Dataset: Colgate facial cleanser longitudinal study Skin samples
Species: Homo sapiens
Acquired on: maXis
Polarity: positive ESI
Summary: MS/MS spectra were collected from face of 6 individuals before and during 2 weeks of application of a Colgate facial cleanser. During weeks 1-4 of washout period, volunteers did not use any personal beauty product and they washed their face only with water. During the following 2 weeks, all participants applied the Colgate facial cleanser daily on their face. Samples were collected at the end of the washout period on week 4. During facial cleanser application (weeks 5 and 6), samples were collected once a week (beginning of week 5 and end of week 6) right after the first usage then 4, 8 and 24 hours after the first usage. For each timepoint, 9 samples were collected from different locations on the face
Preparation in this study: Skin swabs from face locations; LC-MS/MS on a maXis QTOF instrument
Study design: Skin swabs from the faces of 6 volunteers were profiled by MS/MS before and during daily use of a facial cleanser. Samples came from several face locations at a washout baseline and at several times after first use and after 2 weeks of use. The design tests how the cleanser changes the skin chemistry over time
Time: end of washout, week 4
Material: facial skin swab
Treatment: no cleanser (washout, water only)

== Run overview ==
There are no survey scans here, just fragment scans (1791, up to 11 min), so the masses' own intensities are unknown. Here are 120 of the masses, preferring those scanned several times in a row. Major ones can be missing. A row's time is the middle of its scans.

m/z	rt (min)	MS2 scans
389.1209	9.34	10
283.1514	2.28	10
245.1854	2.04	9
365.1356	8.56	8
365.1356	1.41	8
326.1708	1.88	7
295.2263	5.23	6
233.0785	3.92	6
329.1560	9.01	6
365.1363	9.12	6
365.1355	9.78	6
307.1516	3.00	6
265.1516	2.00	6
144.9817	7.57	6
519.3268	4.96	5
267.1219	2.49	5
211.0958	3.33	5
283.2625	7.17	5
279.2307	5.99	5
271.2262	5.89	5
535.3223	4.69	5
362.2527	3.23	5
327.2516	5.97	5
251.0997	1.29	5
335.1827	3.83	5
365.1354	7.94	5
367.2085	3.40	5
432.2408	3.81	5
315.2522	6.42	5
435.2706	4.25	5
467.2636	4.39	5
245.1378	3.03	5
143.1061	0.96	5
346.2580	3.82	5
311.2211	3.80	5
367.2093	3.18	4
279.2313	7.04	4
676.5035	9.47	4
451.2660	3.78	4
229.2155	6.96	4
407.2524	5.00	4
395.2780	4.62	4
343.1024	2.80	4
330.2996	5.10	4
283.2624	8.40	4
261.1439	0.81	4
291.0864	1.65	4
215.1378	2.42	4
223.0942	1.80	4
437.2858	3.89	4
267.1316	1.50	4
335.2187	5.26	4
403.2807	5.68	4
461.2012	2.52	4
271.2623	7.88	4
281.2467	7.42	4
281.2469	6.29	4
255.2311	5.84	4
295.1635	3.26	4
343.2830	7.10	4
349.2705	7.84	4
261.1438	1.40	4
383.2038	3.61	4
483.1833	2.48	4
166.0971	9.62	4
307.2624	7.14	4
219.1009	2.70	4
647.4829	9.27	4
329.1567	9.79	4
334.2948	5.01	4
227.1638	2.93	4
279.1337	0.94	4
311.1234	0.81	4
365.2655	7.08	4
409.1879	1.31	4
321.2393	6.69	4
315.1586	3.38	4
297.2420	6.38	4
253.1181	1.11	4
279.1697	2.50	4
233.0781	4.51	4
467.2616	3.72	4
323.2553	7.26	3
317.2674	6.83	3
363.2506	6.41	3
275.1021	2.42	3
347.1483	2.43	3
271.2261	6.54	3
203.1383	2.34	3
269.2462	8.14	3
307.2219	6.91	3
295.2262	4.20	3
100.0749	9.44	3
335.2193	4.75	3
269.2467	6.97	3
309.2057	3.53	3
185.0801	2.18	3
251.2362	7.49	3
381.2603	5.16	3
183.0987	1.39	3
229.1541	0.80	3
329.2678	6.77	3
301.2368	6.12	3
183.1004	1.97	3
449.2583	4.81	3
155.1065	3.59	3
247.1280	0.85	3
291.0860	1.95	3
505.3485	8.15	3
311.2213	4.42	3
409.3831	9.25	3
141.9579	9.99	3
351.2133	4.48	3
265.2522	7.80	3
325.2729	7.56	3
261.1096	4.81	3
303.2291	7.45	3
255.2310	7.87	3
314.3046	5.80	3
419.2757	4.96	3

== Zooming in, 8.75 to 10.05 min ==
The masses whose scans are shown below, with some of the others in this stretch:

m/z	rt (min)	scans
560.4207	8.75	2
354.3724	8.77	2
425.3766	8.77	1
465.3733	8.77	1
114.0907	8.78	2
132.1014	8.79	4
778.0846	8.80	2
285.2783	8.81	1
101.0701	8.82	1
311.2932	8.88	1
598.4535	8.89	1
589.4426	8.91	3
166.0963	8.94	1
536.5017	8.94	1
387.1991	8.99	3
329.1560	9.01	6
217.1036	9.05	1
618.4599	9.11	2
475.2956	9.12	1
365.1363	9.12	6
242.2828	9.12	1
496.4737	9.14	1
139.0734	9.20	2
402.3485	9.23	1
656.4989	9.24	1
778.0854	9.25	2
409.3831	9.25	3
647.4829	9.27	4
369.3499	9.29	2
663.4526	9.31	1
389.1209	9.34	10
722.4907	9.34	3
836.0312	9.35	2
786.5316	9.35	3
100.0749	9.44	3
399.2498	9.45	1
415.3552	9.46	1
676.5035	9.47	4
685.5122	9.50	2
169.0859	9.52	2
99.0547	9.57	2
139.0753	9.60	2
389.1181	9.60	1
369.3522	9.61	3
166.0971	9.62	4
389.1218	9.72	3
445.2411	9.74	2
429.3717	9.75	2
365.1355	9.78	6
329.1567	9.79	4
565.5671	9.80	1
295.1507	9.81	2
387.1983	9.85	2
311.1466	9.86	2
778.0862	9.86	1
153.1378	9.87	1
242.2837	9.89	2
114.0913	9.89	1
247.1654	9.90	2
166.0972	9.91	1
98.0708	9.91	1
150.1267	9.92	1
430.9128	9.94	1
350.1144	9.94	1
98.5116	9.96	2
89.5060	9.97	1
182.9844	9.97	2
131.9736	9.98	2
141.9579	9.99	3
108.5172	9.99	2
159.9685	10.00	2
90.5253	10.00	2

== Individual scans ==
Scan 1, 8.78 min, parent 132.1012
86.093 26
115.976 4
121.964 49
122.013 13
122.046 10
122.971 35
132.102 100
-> The ion is C6H14NO2+. A better scan would help confirm this.

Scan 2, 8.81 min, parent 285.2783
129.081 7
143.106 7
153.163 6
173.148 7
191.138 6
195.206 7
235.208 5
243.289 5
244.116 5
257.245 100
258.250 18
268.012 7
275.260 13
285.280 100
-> Likely ethyl hexadecanoate, CCCCCCCCCCCCCCCC(=O)OCC or a close isomer (C18H36O2, [M+H]+). (p = 0.77). Class: Fatty Acyls.
Annotated peaks: m/z 285.280 C18H37O2+ precursor; m/z 257.245 C16H33O2+ loss of C2H4; m/z 153.163 C11H21+; m/z 143.106 C8H15O2+
Candidates for C18H36O2 [M+H]+, with the chance of each: ethyl hexadecanoate, CCCCCCCCCCCCCCCC(=O)OCC 0.25; none of these 0.75

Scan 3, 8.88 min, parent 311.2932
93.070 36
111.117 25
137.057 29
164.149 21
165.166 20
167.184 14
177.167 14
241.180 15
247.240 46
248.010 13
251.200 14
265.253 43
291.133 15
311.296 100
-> Ion formula probably C20H39O2+.

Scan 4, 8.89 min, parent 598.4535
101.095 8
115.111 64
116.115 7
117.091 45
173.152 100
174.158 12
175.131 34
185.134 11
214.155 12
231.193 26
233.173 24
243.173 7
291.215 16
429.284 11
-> C30H64NO10+; most likely C30H60O10 as [M+NH4]+. No structure assigned. (p = 0.76).
Annotated peaks: m/z 291.215 C15H31O5+; m/z 243.173 C17H23O+; m/z 233.173 C12H25O4+; m/z 173.152 C10H21O2+; m/z 117.091 C6H13O2+; m/z 115.111 C7H15O+; m/z 101.095 C6H13O+

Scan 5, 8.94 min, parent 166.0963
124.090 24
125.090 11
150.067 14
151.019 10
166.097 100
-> Ion formula probably C8H12N3O+. A better scan would help confirm this.

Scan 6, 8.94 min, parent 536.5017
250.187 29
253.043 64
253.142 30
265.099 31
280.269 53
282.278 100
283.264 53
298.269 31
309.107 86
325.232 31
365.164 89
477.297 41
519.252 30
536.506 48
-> Ion formula probably C34H66NO3+. Much of the strong signal is not assigned to this ion.

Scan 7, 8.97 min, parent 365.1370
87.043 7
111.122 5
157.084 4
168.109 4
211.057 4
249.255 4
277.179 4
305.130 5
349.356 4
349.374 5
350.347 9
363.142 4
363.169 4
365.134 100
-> Ion formula probably C20H22NaO5+. A better scan would help confirm this.

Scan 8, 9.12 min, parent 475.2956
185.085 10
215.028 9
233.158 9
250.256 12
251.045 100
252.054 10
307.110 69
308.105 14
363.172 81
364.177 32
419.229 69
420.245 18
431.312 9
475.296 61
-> C28H44O4P+; most likely C28H43O4P as [M+H]+. No structure assigned. (p = 0.86). Class: Organic phosphoric acids and derivatives.
Annotated peaks: m/z 475.296 C28H44O4P+ precursor; m/z 363.172 C20H28O4P+; m/z 307.110 C16H20O4P+; m/z 251.045 C12H12O4P+

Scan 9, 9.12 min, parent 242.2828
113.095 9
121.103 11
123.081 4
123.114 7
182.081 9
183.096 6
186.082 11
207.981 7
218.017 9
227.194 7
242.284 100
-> Ion formula probably C16H36N+.

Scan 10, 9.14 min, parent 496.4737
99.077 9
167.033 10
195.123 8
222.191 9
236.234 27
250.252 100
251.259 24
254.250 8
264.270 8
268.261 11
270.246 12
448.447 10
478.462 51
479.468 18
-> C31H62NO3+; most likely C31H61NO3 as [M+H]+. No structure assigned. (p = 0.84). Class: Sphingolipids.
Annotated peaks: m/z 478.462 C31H60NO2+ loss of H2O; m/z 448.447 C30H58NO+ loss of CH4O2; m/z 268.261 C17H34NO+; m/z 264.270 C18H34N+; m/z 250.252 C17H32N+

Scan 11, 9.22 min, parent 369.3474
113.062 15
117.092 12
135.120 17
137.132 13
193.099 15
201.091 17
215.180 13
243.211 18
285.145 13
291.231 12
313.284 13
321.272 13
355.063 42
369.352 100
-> Precursor loses C4H8 to 313.284. Fragments with one fitting formula: 137.132 C10H17+, 117.092 C6H13O2+. No confident formula. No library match.

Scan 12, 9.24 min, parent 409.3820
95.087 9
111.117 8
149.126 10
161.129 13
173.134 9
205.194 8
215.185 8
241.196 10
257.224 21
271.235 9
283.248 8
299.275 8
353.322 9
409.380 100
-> Ion formula probably C30H49+.

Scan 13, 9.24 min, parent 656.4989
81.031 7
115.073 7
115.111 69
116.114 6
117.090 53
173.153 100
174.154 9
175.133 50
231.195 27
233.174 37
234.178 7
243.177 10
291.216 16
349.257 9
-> C33H70NO11+; most likely C33H66O11 as [M+NH4]+. No structure assigned. (p = 0.86).
Annotated peaks: m/z 349.257 C18H37O6+; m/z 291.216 C15H31O5+; m/z 233.174 C12H25O4+; m/z 231.195 C13H27O3+; m/z 175.133 C9H19O3+; m/z 173.153 C10H21O2+; m/z 117.090 C6H13O2+; m/z 115.111 C7H15O+

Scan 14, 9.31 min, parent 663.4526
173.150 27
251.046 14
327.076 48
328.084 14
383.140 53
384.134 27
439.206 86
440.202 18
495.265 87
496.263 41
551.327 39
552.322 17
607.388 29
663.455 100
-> C42H64O4P+; most likely C42H63O4P as [M+H]+. No structure assigned. (p = 0.84). Class: Organic phosphoric acids and derivatives.
Annotated peaks: m/z 663.455 C42H64O4P+ precursor; m/z 607.388 C38H56O4P+ loss of C4H8; m/z 551.327 C34H48O4P+; m/z 495.265 C30H40O4P+; m/z 383.140 C22H24O4P+; m/z 327.076 C18H16O4P+; m/z 251.046 C12H12O4P+
Candidates for C42H63O4P [M+H]+, with the chance of each: Tris(2,4-di-tert-butylphenyl)phosphate, CC(C)(C)c1ccc(OP(=O)(Oc2ccc(C(C)(C)C)cc2C(C)(C)C)Oc2ccc(C(C)(C)C)cc2C(C)(C)C)c(C(C)(C)C)c1 0.21; tris(2,6-ditert-butylphenyl) phosphate, CC(C)(C)c1cccc(C(C)(C)C)c1OP(=O)(Oc1c(C(C)(C)C)cccc1C(C)(C)C)Oc1c(C(C)(C)C)cccc1C(C)(C)C 0.03; none of these 0.76

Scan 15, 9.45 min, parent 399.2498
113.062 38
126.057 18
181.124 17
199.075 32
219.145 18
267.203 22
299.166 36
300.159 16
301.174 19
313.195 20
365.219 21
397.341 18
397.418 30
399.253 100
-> The ion is C18H40O7P+. A better scan would help confirm this. Much of the strong signal is not assigned to this ion.

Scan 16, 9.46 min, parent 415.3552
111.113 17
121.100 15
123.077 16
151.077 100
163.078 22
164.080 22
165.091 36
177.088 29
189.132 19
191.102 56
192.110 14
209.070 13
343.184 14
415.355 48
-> Ion formula probably C28H47O2+. Much of the strong signal is not assigned to this ion.

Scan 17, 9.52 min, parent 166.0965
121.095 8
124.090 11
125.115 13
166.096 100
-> Ion formula probably C8H12N3O+. A better scan would help confirm this.

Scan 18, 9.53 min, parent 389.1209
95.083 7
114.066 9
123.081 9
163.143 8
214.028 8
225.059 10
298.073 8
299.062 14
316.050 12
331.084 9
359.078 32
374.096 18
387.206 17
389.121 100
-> Ion formula probably C20H21O8+. A better scan would help confirm this.

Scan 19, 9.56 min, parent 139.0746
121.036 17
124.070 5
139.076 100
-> Ion formula probably C8H11O2+. A better scan would help confirm this.

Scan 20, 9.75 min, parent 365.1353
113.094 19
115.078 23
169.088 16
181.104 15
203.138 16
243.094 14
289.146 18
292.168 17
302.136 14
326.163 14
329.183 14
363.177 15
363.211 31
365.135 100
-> The ion is C20H22NaO5+. Another ion of the same compound would help confirm this. Much of the strong signal is not assigned to this ion.

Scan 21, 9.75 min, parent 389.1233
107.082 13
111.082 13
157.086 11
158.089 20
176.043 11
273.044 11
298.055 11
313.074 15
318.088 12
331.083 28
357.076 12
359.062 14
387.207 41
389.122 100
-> Ion formula probably C20H21O8+. A better scan would help confirm this.

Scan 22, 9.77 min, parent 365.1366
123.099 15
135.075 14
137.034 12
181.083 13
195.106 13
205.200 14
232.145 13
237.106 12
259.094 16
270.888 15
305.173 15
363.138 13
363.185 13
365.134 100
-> Ion formula probably C20H22NaO5+. Another ion of the same compound would help confirm this.

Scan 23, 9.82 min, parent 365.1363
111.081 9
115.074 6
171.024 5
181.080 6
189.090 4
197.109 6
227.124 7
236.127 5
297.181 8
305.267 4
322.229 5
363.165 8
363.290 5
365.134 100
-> Ion formula probably C20H22NaO5+. Another ion of the same compound would help confirm this.

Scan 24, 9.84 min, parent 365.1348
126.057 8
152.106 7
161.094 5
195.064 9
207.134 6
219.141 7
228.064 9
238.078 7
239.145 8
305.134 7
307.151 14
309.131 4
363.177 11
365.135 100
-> Ion formula probably C20H22NaO5+. Another ion of the same compound would help confirm this.

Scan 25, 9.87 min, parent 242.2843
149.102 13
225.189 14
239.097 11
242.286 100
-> The ion is C16H36N+.

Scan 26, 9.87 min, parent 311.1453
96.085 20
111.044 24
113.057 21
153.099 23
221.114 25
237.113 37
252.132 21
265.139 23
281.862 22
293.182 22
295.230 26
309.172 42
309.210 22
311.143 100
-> Precursor loses CH2O2 to 265.139. No confident formula. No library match.

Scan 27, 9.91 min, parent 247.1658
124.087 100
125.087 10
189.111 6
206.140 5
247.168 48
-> Ion formula probably C12H19N6+. (p = 0.74).
Annotated peaks: m/z 247.168 C12H19N6+ precursor; m/z 206.140 C10H16N5+ loss of C2H3N; m/z 124.087 C6H10N3+

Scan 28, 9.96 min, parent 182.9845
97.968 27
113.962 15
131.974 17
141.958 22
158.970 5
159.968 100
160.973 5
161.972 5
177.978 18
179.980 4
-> Reads as inorganic or metal-containing ion. (p = 0.80)

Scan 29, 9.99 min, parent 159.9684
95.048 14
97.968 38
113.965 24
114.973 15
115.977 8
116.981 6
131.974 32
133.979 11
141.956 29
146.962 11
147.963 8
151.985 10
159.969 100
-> Reads as inorganic or metal-containing ion. (p = 0.80)

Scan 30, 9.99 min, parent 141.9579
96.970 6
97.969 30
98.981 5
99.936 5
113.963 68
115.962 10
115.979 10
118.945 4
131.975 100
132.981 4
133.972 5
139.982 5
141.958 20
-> Reads as inorganic or metal-containing ion. (p = 0.80)

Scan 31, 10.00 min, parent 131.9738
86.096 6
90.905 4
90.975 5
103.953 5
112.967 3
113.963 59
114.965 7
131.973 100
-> Reads as inorganic or metal-containing ion. (p = 0.80)

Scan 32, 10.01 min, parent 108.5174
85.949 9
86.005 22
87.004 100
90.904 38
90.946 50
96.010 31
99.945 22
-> Reads as inorganic or metal-containing ion. A better scan would help confirm this. (p = 0.78)

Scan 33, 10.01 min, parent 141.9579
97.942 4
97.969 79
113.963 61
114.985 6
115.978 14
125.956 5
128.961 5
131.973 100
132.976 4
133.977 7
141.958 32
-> Reads as inorganic or metal-containing ion. (p = 0.80)

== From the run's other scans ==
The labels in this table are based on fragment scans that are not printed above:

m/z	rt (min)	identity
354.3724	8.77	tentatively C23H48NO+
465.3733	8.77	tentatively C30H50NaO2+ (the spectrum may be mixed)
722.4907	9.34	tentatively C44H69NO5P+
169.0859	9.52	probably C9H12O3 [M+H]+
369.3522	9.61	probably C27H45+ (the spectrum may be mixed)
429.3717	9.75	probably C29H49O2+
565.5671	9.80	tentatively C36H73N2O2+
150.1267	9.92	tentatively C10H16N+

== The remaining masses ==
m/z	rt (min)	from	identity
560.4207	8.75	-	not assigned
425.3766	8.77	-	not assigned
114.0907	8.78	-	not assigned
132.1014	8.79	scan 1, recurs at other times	probably C6H14NO2+ (perhaps background, or a peak's tail)
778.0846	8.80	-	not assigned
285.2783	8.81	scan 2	likely ethyl hexadecanoate or an isomer, C18H36O2 [M+H]+
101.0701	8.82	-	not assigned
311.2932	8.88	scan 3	tentatively C20H39O2+
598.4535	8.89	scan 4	probably C30H60O10 [M+NH4]+
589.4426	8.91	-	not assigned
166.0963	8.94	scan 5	tentatively C8H12N3O+
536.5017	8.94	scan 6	tentatively C34H66NO3+ (the spectrum may be mixed)
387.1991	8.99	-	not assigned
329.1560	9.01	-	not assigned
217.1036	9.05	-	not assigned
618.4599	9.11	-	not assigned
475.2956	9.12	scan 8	probably C28H43O4P [M+H]+
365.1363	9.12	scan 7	tentatively C20H22NaO5+
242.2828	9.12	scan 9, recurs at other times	tentatively C16H36N+ (perhaps background, or a peak's tail)
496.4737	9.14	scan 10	probably C31H61NO3 [M+H]+
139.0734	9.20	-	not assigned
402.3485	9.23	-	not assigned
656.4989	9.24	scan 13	probably C33H66O11 [M+NH4]+
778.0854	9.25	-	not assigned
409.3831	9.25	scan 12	tentatively C30H49+
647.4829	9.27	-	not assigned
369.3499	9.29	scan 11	not assigned
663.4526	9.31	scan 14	probably C42H63O4P [M+H]+
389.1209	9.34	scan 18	tentatively C20H21O8+
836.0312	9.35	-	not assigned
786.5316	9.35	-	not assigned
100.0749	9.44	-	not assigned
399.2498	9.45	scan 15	probably C18H40O7P+ (the spectrum may be mixed)
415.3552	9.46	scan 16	tentatively C28H47O2+ (the spectrum may be mixed)
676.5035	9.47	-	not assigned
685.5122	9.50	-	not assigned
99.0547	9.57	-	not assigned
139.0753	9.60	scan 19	tentatively C8H11O2+
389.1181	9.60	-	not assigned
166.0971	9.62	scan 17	tentatively C8H12N3O+
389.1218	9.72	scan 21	tentatively C20H21O8+
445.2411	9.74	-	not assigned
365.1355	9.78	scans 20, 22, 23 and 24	probably C20H22NaO5+ (the spectrum may be mixed)
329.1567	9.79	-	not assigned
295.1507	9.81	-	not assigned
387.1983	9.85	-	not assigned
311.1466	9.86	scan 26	not assigned
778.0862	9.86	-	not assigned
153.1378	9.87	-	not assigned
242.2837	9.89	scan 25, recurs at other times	probably C16H36N+ (perhaps background, or a peak's tail)
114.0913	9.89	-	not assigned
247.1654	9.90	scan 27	tentatively C12H19N6+
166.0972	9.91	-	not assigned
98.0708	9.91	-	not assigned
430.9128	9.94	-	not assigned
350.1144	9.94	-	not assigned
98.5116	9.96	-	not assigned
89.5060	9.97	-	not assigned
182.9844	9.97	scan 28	probably an inorganic or metal-containing ion
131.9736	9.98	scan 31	probably an inorganic or metal-containing ion
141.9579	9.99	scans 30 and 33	probably an inorganic or metal-containing ion
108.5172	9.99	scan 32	probably an inorganic or metal-containing ion
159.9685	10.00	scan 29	probably an inorganic or metal-containing ion
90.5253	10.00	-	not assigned